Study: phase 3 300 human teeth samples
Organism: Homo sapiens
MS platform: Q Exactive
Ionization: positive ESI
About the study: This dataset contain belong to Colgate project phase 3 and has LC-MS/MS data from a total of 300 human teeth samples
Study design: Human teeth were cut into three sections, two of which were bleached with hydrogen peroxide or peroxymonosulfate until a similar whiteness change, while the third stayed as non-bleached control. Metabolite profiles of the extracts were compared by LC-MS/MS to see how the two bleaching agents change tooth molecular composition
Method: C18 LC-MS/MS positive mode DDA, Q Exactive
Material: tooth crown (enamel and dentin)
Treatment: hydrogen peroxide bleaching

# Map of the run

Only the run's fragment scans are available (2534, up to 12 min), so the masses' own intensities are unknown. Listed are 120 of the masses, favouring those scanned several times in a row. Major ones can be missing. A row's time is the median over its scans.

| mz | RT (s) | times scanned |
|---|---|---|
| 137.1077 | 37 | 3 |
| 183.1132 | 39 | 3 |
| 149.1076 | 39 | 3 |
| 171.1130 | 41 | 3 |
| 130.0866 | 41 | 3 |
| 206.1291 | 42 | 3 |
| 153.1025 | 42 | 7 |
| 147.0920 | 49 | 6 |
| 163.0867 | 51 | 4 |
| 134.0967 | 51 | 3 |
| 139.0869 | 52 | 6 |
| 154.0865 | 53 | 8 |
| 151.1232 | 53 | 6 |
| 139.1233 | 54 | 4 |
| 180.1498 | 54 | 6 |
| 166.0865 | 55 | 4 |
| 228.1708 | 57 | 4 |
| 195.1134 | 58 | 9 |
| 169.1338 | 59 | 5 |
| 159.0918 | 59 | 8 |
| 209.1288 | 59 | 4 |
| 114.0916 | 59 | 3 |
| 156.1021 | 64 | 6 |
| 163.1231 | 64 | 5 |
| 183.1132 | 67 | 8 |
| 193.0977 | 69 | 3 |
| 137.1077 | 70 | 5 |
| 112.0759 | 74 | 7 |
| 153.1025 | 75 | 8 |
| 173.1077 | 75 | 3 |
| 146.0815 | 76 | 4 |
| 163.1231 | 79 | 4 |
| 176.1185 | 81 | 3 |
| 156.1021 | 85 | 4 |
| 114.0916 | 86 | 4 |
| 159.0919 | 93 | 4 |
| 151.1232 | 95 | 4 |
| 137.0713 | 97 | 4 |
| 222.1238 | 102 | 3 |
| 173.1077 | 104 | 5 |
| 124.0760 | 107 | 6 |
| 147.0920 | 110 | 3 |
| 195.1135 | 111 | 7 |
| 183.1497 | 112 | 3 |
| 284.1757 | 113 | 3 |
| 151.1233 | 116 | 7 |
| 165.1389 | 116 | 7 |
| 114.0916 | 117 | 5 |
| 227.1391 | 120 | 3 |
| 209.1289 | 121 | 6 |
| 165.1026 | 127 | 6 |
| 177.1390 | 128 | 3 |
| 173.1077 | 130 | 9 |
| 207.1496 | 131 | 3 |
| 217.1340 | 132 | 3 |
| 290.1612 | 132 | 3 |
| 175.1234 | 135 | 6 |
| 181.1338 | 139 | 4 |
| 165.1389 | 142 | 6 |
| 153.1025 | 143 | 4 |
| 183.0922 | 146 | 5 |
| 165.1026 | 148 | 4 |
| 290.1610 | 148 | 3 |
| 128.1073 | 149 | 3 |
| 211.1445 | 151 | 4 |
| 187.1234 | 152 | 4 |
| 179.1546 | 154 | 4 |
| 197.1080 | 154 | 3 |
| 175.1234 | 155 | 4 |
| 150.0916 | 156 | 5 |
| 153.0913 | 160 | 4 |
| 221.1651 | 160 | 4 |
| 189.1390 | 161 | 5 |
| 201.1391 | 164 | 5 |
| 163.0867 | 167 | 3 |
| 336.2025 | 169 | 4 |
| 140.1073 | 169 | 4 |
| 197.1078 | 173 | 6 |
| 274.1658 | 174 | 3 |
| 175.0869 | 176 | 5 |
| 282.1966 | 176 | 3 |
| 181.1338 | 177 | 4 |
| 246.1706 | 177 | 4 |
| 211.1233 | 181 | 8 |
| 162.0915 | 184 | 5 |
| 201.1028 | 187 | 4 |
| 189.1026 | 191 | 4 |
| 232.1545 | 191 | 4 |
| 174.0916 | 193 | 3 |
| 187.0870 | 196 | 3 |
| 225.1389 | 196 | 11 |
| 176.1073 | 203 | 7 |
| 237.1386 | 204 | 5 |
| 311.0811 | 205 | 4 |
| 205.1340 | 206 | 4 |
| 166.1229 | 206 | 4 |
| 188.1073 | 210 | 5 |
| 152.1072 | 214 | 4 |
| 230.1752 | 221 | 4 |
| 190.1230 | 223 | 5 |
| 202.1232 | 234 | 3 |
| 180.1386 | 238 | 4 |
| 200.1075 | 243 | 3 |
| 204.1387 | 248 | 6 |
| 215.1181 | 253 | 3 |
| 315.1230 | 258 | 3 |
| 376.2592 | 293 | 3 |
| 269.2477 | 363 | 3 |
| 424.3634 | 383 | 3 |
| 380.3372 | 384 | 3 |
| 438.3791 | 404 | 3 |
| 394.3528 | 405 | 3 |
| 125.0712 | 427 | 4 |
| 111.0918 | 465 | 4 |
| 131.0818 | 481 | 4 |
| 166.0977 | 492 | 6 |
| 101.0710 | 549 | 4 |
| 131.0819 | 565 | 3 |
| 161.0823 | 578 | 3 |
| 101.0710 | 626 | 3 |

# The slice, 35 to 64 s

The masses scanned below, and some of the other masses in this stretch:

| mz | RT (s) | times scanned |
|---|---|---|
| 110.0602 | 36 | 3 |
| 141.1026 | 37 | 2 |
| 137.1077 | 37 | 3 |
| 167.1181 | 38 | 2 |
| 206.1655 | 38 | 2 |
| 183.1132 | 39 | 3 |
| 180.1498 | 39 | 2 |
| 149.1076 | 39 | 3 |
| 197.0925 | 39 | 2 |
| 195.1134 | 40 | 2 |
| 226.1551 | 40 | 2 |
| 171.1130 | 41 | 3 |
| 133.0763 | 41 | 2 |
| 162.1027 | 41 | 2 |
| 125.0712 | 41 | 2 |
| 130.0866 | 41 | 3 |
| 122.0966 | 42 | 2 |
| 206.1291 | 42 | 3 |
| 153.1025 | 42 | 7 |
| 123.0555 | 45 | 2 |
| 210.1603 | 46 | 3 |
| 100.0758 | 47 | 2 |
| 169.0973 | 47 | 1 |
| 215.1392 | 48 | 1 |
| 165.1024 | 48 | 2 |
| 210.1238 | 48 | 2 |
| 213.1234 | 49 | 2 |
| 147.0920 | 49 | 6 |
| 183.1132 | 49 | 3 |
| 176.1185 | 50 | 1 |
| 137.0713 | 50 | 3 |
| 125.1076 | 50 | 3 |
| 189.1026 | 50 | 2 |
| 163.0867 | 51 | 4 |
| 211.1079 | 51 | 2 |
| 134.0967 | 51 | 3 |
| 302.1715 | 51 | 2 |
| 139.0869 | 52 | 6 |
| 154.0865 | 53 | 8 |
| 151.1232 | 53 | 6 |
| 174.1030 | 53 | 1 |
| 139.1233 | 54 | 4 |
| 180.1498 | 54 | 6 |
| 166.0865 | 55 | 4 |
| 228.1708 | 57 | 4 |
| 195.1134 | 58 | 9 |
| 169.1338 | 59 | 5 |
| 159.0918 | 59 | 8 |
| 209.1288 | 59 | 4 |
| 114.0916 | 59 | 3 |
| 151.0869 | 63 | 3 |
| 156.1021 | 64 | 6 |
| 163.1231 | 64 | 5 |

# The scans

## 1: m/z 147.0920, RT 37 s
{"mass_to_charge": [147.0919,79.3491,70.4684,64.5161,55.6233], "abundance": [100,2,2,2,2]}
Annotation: Best ion formula, uncertain: C9H11N2+. This scan alone may not settle the call.

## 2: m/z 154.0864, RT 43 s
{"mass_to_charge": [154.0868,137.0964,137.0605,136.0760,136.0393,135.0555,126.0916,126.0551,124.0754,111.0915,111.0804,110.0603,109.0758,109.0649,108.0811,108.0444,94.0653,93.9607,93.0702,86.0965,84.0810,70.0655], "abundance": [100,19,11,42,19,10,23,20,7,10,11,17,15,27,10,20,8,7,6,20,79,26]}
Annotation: Ion formula C8H12NO2+; adduct and structure open.
Peak formulas, by exact mass: 70.0655 C4H8N+ (loss of C4H4O2); 84.0810 C5H10N+ (loss of C3H2O2); 93.0702 C7H9+ (loss of CH3NO2); 94.0653 C6H8N+ (loss of C2H4O2); 108.0444 C6H6NO+ (loss of C2H6O); 108.0811 C7H10N+ (loss of CH2O2); 109.0649 C7H9O+ (loss of CH3NO); 110.0603 C6H8NO+ (loss of C2H4O); 111.0804 C7H11O+ (loss of HNCO); 124.0754 C7H10NO+ (loss of CH2O); 126.0551 C6H8NO2+ (loss of C2H4); 126.0916 C7H12NO+ (loss of CO); 136.0760 C8H10NO+ (loss of H2O); 137.0605 C8H9O2+ (loss of NH3); 154.0868 C8H12NO2+ (precursor)

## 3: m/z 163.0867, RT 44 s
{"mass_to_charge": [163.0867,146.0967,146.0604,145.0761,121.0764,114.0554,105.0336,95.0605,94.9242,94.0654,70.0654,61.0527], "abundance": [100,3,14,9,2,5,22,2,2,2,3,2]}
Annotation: Ion formula C9H11N2O+; adduct and structure open.
Peak formulas, by exact mass: 70.0654 C4H8N+ (loss of C5H3NO); 94.0654 C6H8N+ (loss of C3H3NO); 95.0605 C5H7N2+ (loss of C4H4O); 105.0336 C7H5O+ (loss of C2H6N2); 121.0764 C7H9N2+ (loss of C2H2O); 145.0761 C9H9N2+ (loss of H2O); 146.0604 C9H8NO+ (loss of NH3); 163.0867 C9H11N2O+ (precursor)

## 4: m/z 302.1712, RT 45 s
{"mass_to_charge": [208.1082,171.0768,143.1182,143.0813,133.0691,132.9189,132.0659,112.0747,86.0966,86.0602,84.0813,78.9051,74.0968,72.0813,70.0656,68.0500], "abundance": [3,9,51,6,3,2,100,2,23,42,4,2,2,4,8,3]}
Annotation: Ion C13H24N3O5+, likely [M+H]+ of C13H23N3O5; structure open. Class: Carboxylic acids and derivatives.
Peak formulas, by exact mass: 70.0656 C4H8N+; 86.0602 C4H8NO+; 86.0966 C5H12N+; 132.0659 C5H10NO3+; 143.0813 C6H11N2O2+; 143.1182 C7H15N2O+; 171.0768 C7H11N2O3+
Possible structures for C13H23N3O5 [M+H]+ (probability): CC(C)CC(NC(=O)CN)C(=O)N1CC(O)CC1C(=O)O: 0.27; CCC(C)C(NC(=O)CN)C(=O)N1CC(O)CC1C(=O)O (in silico): 0.06; something else: 0.67

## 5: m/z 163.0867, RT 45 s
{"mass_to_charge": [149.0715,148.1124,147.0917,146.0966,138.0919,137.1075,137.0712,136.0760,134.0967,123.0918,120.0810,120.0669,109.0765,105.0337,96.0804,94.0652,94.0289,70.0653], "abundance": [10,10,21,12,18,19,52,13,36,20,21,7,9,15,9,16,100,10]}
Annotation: Ion formula C9H11N2O+; adduct and structure open.
Peak formulas, by exact mass: 70.0653 C4H8N+ (loss of C5H3NO); 94.0289 C5H4NO+ (loss of C4H7N); 94.0652 C6H8N+ (loss of C3H3NO); 96.0804 C6H10N+ (loss of C3HNO); 105.0337 C7H5O+ (loss of C2H6N2); 109.0765 C6H9N2+ (loss of C3H2O); 120.0810 C8H10N+ (loss of HNCO); 136.0760 C8H10NO+ (loss of HCN); 137.0712 C7H9N2O+ (loss of C2H2); 149.0715 C8H9N2O+ (loss of CH2)

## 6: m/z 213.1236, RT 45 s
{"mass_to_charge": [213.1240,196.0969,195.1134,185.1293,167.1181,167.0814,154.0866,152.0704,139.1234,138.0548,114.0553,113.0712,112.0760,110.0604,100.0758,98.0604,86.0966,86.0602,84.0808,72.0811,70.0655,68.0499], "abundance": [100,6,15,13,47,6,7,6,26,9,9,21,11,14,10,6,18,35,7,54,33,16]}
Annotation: Ion C10H17N2O3+, likely [M+H]+ of C10H16N2O3; structure open. Class: Carboxylic acids and derivatives.
Peak formulas, by exact mass: 68.0499 C4H6N+; 70.0655 C4H8N+; 72.0811 C4H10N+; 84.0808 C5H10N+; 86.0602 C4H8NO+; 86.0966 C5H12N+; 98.0604 C5H8NO+; 100.0758 C5H10NO+; 110.0604 C6H8NO+; 112.0760 C6H10NO+; 113.0712 C5H9N2O+; 114.0553 C5H8NO2+ (loss of C5H9NO); 138.0548 C7H8NO2+ (loss of C3H9NO); 139.1234 C8H15N2+ (loss of C2H2O3); 152.0704 C8H10NO2+ (loss of C2H7NO); 154.0866 C8H12NO2+ (loss of C2H5NO); 167.0814 C8H11N2O2+ (loss of C2H6O); 167.1181 C9H15N2O+ (loss of CH2O2); 185.1293 C9H17N2O2+ (loss of CO); 195.1134 C10H15N2O2+ (loss of H2O); 196.0969 C10H14NO3+ (loss of NH3); 213.1240 C10H17N2O3+ (precursor)

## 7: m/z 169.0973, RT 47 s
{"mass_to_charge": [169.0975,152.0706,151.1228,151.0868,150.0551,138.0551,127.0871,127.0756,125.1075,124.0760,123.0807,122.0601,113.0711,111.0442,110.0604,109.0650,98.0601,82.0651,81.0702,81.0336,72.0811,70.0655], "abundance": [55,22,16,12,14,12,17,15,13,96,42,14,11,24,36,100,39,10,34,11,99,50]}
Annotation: Ion C8H13N2O2+, likely [M+H]+ of C8H12N2O2; structure open.
Peak formulas, by exact mass: 70.0655 C4H8N+ (loss of C4H5NO2); 72.0811 C4H10N+ (loss of C4H3NO2); 81.0336 C5H5O+ (loss of C3H8N2O); 81.0702 C6H9+ (loss of C2H4N2O2); 82.0651 C5H8N+ (loss of C3H5NO2); 98.0601 C5H8NO+ (loss of C3H5NO); 109.0650 C7H9O+ (loss of CH4N2O); 110.0604 C6H8NO+ (loss of C2H5NO); 111.0442 C6H7O2+ (loss of C2H6N2); 113.0711 C5H9N2O+ (loss of C3H4O); 122.0601 C7H8NO+ (loss of CH5NO); 124.0760 C7H10NO+ (loss of CH3NO); 125.1075 C7H13N2+ (loss of CO2); 127.0756 C7H11O2+ (loss of CH2N2); 127.0871 C6H11N2O+ (loss of C2H2O); 138.0551 C7H8NO2+ (loss of CH5N); 151.0868 C8H11N2O+ (loss of H2O); 152.0706 C8H10NO2+ (loss of NH3); 169.0975 C8H13N2O2+ (precursor)
Possible structures for C8H12N2O2 [M+H]+ (probability): Cyclo(-Ala-Pro), CC1N=C(O)C2CCCN2C1=O: 0.16; something else: 0.84

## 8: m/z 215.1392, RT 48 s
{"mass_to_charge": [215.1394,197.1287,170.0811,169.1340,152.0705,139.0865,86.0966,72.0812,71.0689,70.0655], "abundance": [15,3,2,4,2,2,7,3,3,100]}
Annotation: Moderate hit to H-Pro-Val-OH, CC(C)C(NC(=O)C1CCCN1)C(=O)O; C10H18N2O3 as [M+H]+. The formula is firmer than the structure. (Organic acids and derivatives > Carboxylic acids and derivatives).
Peak formulas, by exact mass: 70.0655 C4H8N+; 72.0812 C4H10N+; 86.0966 C5H12N+; 169.1340 C9H17N2O+ (loss of CH2O2); 215.1394 C10H19N2O3+ (precursor)

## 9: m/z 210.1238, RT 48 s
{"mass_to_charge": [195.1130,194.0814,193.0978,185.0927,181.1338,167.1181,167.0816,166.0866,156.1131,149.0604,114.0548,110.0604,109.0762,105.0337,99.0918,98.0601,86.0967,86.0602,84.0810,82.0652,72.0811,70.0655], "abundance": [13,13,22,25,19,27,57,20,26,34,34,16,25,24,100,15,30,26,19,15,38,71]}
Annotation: Best ion formula, uncertain: C10H16N3O2+.
Peak formulas, by exact mass: 70.0655 C4H8N+; 72.0811 C4H10N+; 82.0652 C5H8N+; 84.0810 C5H10N+; 86.0602 C4H8NO+; 86.0967 C5H12N+; 98.0601 C5H8NO+; 99.0918 C5H11N2+; 105.0337 C7H5O+; 109.0762 C6H9N2+; 110.0604 C6H8NO+; 114.0548 C5H8NO2+ (loss of C5H8N2); 149.0604 C9H9O2+ (loss of CH7N3); 156.1131 C7H14N3O+ (loss of C3H2O); 166.0866 C9H12NO2+ (loss of CH4N2); 167.0816 C8H11N2O2+ (loss of C2H5N); 167.1181 C9H15N2O+ (loss of HNCO); 193.0978 C10H13N2O2+ (loss of NH3)

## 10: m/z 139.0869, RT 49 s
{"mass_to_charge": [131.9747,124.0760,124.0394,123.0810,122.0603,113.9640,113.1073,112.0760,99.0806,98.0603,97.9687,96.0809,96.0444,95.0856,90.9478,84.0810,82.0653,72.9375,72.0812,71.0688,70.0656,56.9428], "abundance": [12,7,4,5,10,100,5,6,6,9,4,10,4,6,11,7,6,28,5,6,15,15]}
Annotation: Best ion formula, uncertain: C7H11N2O+. Much of the strong signal is not assigned to this ion.

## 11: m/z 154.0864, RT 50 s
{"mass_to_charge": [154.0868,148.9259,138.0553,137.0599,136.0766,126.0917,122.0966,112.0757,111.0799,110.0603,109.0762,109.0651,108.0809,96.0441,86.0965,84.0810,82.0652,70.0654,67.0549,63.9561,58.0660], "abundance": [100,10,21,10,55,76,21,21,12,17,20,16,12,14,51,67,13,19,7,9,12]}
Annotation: Ion formula C8H12NO2+; adduct and structure open.
Peak formulas, by exact mass: 58.0660 C3H8N+ (loss of C5H4O2); 67.0549 C5H7+ (loss of C3H5NO2); 70.0654 C4H8N+ (loss of C4H4O2); 82.0652 C5H8N+ (loss of C3H4O2); 84.0810 C5H10N+ (loss of C3H2O2); 96.0441 C5H6NO+ (loss of C3H6O); 108.0809 C7H10N+ (loss of CH2O2); 109.0651 C7H9O+ (loss of CH3NO); 110.0603 C6H8NO+ (loss of C2H4O); 111.0799 C7H11O+ (loss of HNCO); 112.0757 C6H10NO+ (loss of C2H2O); 126.0917 C7H12NO+ (loss of CO); 136.0766 C8H10NO+ (loss of H2O); 137.0599 C8H9O2+ (loss of NH3); 138.0553 C7H8NO2+ (loss of CH4); 154.0868 C8H12NO2+ (precursor)

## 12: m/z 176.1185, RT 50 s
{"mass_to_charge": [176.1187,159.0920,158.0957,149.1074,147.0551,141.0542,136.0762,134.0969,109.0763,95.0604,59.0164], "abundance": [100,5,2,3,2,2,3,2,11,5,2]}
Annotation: Ion formula C10H14N3+; adduct and structure open.
Peak formulas, by exact mass: 95.0604 C5H7N2+ (loss of C5H7N); 109.0763 C6H9N2+ (loss of C4H5N); 134.0969 C9H12N+ (loss of CH2N2); 149.1074 C9H13N2+ (loss of HCN); 159.0920 C10H11N2+ (loss of NH3); 176.1187 C10H14N3+ (precursor)

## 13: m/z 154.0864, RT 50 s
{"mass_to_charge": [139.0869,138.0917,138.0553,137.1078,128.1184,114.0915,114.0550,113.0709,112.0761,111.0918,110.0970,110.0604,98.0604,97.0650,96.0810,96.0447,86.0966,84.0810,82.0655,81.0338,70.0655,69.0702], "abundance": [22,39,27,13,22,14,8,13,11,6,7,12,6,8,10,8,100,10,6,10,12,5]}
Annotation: Ion formula C8H12NO2+; adduct and structure open.
Peak formulas, by exact mass: 69.0702 C5H9+ (loss of C3H3NO2); 70.0655 C4H8N+ (loss of C4H4O2); 81.0338 C5H5O+ (loss of C3H7NO); 82.0655 C5H8N+ (loss of C3H4O2); 84.0810 C5H10N+ (loss of C3H2O2); 96.0447 C5H6NO+ (loss of C3H6O); 96.0810 C6H10N+ (loss of C2H2O2); 97.0650 C6H9O+ (loss of C2H3NO); 98.0604 C5H8NO+ (loss of C3H4O); 110.0604 C6H8NO+ (loss of C2H4O); 110.0970 C7H12N+ (loss of CO2); 112.0761 C6H10NO+ (loss of C2H2O); 114.0550 C5H8NO2+ (loss of C3H4); 138.0553 C7H8NO2+ (loss of CH4)

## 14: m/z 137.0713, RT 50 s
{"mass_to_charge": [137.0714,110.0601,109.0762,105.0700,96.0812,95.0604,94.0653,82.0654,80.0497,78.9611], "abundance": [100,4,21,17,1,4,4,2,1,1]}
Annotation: Ion formula C7H9N2O+; adduct and structure open.
Peak formulas, by exact mass: 80.0497 C5H6N+ (loss of C2H3NO); 82.0654 C5H8N+ (loss of C2HNO); 94.0653 C6H8N+ (loss of HNCO); 95.0604 C5H7N2+ (loss of C2H2O); 109.0762 C6H9N2+ (loss of CO); 110.0601 C6H8NO+ (loss of HCN); 137.0714 C7H9N2O+ (precursor)

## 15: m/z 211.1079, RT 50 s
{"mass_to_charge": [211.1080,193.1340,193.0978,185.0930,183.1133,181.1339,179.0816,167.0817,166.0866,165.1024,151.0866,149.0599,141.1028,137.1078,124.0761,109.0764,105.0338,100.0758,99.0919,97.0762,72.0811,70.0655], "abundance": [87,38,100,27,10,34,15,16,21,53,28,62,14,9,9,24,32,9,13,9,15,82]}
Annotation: Ion C10H15N2O3+, likely [M+H]+ of C10H14N2O3; structure open.
Peak formulas, by exact mass: 70.0655 C4H8N+; 72.0811 C4H10N+; 97.0762 C5H9N2+; 99.0919 C5H11N2+; 100.0758 C5H10NO+; 105.0338 C7H5O+; 109.0764 C6H9N2+; 124.0761 C7H10NO+ (loss of C3H5NO2); 137.1078 C8H13N2+ (loss of C2H2O3); 141.1028 C7H13N2O+ (loss of C3H2O2); 149.0599 C9H9O2+ (loss of CH6N2O); 151.0866 C8H11N2O+ (loss of C2H4O2); 165.1024 C9H13N2O+ (loss of CH2O2); 166.0866 C9H12NO2+ (loss of CH3NO); 167.0817 C8H11N2O2+ (loss of C2H4O); 179.0816 C9H11N2O2+ (loss of CH4O); 183.1133 C9H15N2O2+ (loss of CO); 185.0930 C8H13N2O3+ (loss of C2H2); 193.0978 C10H13N2O2+ (loss of H2O); 211.1080 C10H15N2O3+ (precursor)

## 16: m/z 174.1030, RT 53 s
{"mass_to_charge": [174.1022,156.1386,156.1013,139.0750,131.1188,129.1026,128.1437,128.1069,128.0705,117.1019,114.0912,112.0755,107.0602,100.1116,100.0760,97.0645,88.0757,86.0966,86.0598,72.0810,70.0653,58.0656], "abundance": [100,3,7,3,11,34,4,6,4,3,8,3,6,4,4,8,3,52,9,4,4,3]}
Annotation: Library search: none. No confident formula. Small ions: 107.0602 C6H7N2+, 86.0966 C5H12N+, 72.0810 C4H10N+, 70.0653 C4H8N+, 58.0656 C3H8N+. Often a marker: 86.0966 (leucine or isoleucine immonium); isomers are possible.

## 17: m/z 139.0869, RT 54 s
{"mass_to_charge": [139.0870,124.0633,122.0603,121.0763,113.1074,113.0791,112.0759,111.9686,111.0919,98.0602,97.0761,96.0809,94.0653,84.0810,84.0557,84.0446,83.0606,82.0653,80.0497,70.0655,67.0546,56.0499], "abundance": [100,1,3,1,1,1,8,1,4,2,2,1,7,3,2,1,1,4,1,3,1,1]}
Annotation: Ion formula C7H11N2O+; adduct and structure open.
Peak formulas, by exact mass: 56.0499 C3H6N+ (loss of C4H5NO); 67.0546 C5H7+ (loss of C2H4N2O); 70.0655 C4H8N+ (loss of C3H3NO); 80.0497 C5H6N+ (loss of C2H5NO); 82.0653 C5H8N+ (loss of C2H3NO); 83.0606 C4H7N2+ (loss of C3H4O); 84.0446 C4H6NO+ (loss of C3H5N); 84.0810 C5H10N+ (loss of C2HNO); 94.0653 C6H8N+ (loss of CH3NO); 96.0809 C6H10N+ (loss of HNCO); 97.0761 C5H9N2+ (loss of C2H2O); 98.0602 C5H8NO+ (loss of C2H3N); 111.0919 C6H11N2+ (loss of CO); 112.0759 C6H10NO+ (loss of HCN); 121.0763 C7H9N2+ (loss of H2O); 122.0603 C7H8NO+ (loss of NH3); 139.0870 C7H11N2O+ (precursor)

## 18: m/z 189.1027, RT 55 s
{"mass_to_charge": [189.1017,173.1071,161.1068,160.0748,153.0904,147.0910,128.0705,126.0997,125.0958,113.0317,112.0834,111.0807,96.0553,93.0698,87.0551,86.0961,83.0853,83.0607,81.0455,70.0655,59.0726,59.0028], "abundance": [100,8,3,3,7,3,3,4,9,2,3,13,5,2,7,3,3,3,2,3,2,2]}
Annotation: Ion formula C11H13N2O+; adduct and structure open.

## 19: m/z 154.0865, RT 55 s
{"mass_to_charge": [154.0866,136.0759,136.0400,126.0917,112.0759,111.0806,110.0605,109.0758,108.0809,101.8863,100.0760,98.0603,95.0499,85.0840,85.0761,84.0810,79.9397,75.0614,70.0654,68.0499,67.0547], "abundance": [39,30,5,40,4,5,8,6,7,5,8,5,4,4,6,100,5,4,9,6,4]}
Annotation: Ion formula C8H12NO2+; adduct and structure open.
Peak formulas, by exact mass: 67.0547 C5H7+ (loss of C3H5NO2); 68.0499 C4H6N+ (loss of C4H6O2); 70.0654 C4H8N+ (loss of C4H4O2); 84.0810 C5H10N+ (loss of C3H2O2); 98.0603 C5H8NO+ (loss of C3H4O); 100.0760 C5H10NO+ (loss of C3H2O); 108.0809 C7H10N+ (loss of CH2O2); 110.0605 C6H8NO+ (loss of C2H4O); 111.0806 C7H11O+ (loss of HNCO); 112.0759 C6H10NO+ (loss of C2H2O); 126.0917 C7H12NO+ (loss of CO); 136.0759 C8H10NO+ (loss of H2O); 154.0866 C8H12NO2+ (precursor)

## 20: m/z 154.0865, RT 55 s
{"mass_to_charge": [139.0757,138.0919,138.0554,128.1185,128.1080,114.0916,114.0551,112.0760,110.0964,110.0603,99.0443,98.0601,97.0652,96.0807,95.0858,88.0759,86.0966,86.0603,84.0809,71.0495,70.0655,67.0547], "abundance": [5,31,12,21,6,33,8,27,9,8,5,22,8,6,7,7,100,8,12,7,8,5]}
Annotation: Ion formula C8H12NO2+; adduct and structure open.
Peak formulas, by exact mass: 67.0547 C5H7+ (loss of C3H5NO2); 70.0655 C4H8N+ (loss of C4H4O2); 71.0495 C4H7O+ (loss of C4H5NO); 84.0809 C5H10N+ (loss of C3H2O2); 86.0603 C4H8NO+ (loss of C4H4O); 88.0759 C4H10NO+ (loss of C4H2O); 95.0858 C7H11+ (loss of CHNO2); 96.0807 C6H10N+ (loss of C2H2O2); 97.0652 C6H9O+ (loss of C2H3NO); 98.0601 C5H8NO+ (loss of C3H4O); 99.0443 C5H7O2+ (loss of C3H5N); 110.0603 C6H8NO+ (loss of C2H4O); 110.0964 C7H12N+ (loss of CO2); 112.0760 C6H10NO+ (loss of C2H2O); 114.0551 C5H8NO2+ (loss of C3H4); 138.0554 C7H8NO2+ (loss of CH4)

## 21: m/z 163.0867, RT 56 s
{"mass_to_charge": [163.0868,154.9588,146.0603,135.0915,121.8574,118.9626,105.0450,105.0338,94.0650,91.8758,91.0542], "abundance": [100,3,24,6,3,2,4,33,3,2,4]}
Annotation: Ion formula C9H11N2O+; adduct and structure open.
Peak formulas, by exact mass: 91.0542 C7H7+ (loss of C2H4N2O); 94.0650 C6H8N+ (loss of C3H3NO); 105.0338 C7H5O+ (loss of C2H6N2); 105.0450 C6H5N2+ (loss of C3H6O); 135.0915 C8H11N2+ (loss of CO); 146.0603 C9H8NO+ (loss of NH3); 163.0868 C9H11N2O+ (precursor)

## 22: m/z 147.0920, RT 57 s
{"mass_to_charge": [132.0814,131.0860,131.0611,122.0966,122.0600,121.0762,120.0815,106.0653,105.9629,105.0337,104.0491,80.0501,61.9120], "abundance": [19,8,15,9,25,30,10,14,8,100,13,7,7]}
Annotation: Best ion formula, uncertain: C9H11N2+. Much of the strong signal is not assigned to this ion.

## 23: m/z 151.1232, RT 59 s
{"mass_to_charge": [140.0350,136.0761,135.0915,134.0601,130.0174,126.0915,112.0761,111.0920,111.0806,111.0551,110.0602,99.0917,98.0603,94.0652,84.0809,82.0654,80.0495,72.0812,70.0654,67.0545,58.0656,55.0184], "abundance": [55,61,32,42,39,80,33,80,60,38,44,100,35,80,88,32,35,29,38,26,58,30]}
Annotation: Ion formula C9H15N2+; adduct and structure open.
Peak formulas, by exact mass: 58.0656 C3H8N+ (loss of C6H7N); 67.0545 C5H7+ (loss of C4H8N2); 70.0654 C4H8N+ (loss of C5H7N); 72.0812 C4H10N+ (loss of C5H5N); 80.0495 C5H6N+ (loss of C4H9N); 82.0654 C5H8N+ (loss of C4H7N); 84.0809 C5H10N+ (loss of C4H5N); 94.0652 C6H8N+ (loss of C3H7N); 99.0917 C5H11N2+ (loss of C4H4); 111.0920 C6H11N2+ (loss of C3H4); 135.0915 C8H11N2+ (loss of CH4)

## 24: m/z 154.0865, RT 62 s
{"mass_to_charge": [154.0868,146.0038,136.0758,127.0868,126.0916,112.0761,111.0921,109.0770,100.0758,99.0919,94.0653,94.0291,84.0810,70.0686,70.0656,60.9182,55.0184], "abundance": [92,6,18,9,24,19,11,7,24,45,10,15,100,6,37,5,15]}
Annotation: Ion formula C8H12NO2+; adduct and structure open.
Peak formulas, by exact mass: 55.0184 C3H3O+ (loss of C5H9NO); 70.0656 C4H8N+ (loss of C4H4O2); 84.0810 C5H10N+ (loss of C3H2O2); 94.0291 C5H4NO+ (loss of C3H8O); 94.0653 C6H8N+ (loss of C2H4O2); 100.0758 C5H10NO+ (loss of C3H2O); 112.0761 C6H10NO+ (loss of C2H2O); 126.0916 C7H12NO+ (loss of CO); 136.0758 C8H10NO+ (loss of H2O); 154.0868 C8H12NO2+ (precursor)

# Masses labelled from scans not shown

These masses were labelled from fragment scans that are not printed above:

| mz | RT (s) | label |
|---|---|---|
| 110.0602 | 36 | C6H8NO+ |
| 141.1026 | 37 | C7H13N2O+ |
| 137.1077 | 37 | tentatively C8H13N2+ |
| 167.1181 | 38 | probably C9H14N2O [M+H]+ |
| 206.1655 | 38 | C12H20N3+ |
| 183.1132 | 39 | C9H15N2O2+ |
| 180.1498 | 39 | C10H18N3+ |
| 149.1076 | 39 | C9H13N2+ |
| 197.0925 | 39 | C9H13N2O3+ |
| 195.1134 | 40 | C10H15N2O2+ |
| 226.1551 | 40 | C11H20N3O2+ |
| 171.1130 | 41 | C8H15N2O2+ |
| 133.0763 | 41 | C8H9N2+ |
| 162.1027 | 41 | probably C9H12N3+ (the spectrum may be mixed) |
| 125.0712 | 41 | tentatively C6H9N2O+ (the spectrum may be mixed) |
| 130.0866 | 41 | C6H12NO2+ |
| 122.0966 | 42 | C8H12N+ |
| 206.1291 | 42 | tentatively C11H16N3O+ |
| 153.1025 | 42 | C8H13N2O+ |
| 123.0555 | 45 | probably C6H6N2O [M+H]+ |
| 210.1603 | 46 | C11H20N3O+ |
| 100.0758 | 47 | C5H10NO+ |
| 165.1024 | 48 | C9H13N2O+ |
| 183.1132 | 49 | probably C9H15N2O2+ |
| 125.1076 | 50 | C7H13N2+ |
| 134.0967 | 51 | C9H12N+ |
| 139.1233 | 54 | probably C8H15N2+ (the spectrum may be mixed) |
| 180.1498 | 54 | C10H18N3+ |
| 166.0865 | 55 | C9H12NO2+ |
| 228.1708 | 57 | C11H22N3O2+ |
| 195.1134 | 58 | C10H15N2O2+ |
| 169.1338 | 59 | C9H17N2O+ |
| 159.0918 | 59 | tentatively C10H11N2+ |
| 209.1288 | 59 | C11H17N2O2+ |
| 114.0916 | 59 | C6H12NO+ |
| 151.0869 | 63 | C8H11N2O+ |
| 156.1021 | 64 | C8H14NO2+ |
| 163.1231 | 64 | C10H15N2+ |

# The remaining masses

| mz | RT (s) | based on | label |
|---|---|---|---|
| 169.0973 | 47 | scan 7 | probably C8H12N2O2 [M+H]+ |
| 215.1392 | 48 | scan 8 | tentatively H-Pro-Val-OH or an isomer, C10H18N2O3 [M+H]+ |
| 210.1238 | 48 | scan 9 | tentatively C10H16N3O2+ |
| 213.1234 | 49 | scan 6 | probably C10H16N2O3 [M+H]+ |
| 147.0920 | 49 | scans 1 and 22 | tentatively C9H11N2+ |
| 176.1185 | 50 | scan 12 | C10H14N3+ |
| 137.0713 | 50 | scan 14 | C7H9N2O+ |
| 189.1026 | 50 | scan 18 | probably C11H13N2O+ |
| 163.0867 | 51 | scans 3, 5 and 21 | C9H11N2O+ |
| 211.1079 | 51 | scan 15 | probably C10H14N2O3 [M+H]+ |
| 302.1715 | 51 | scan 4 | probably C13H23N3O5 [M+H]+ |
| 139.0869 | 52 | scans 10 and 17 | tentatively C7H11N2O+ (the spectrum may be mixed) |
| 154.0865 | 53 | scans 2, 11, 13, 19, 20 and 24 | C8H12NO2+ |
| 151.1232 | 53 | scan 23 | C9H15N2+ |
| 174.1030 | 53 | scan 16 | unknown |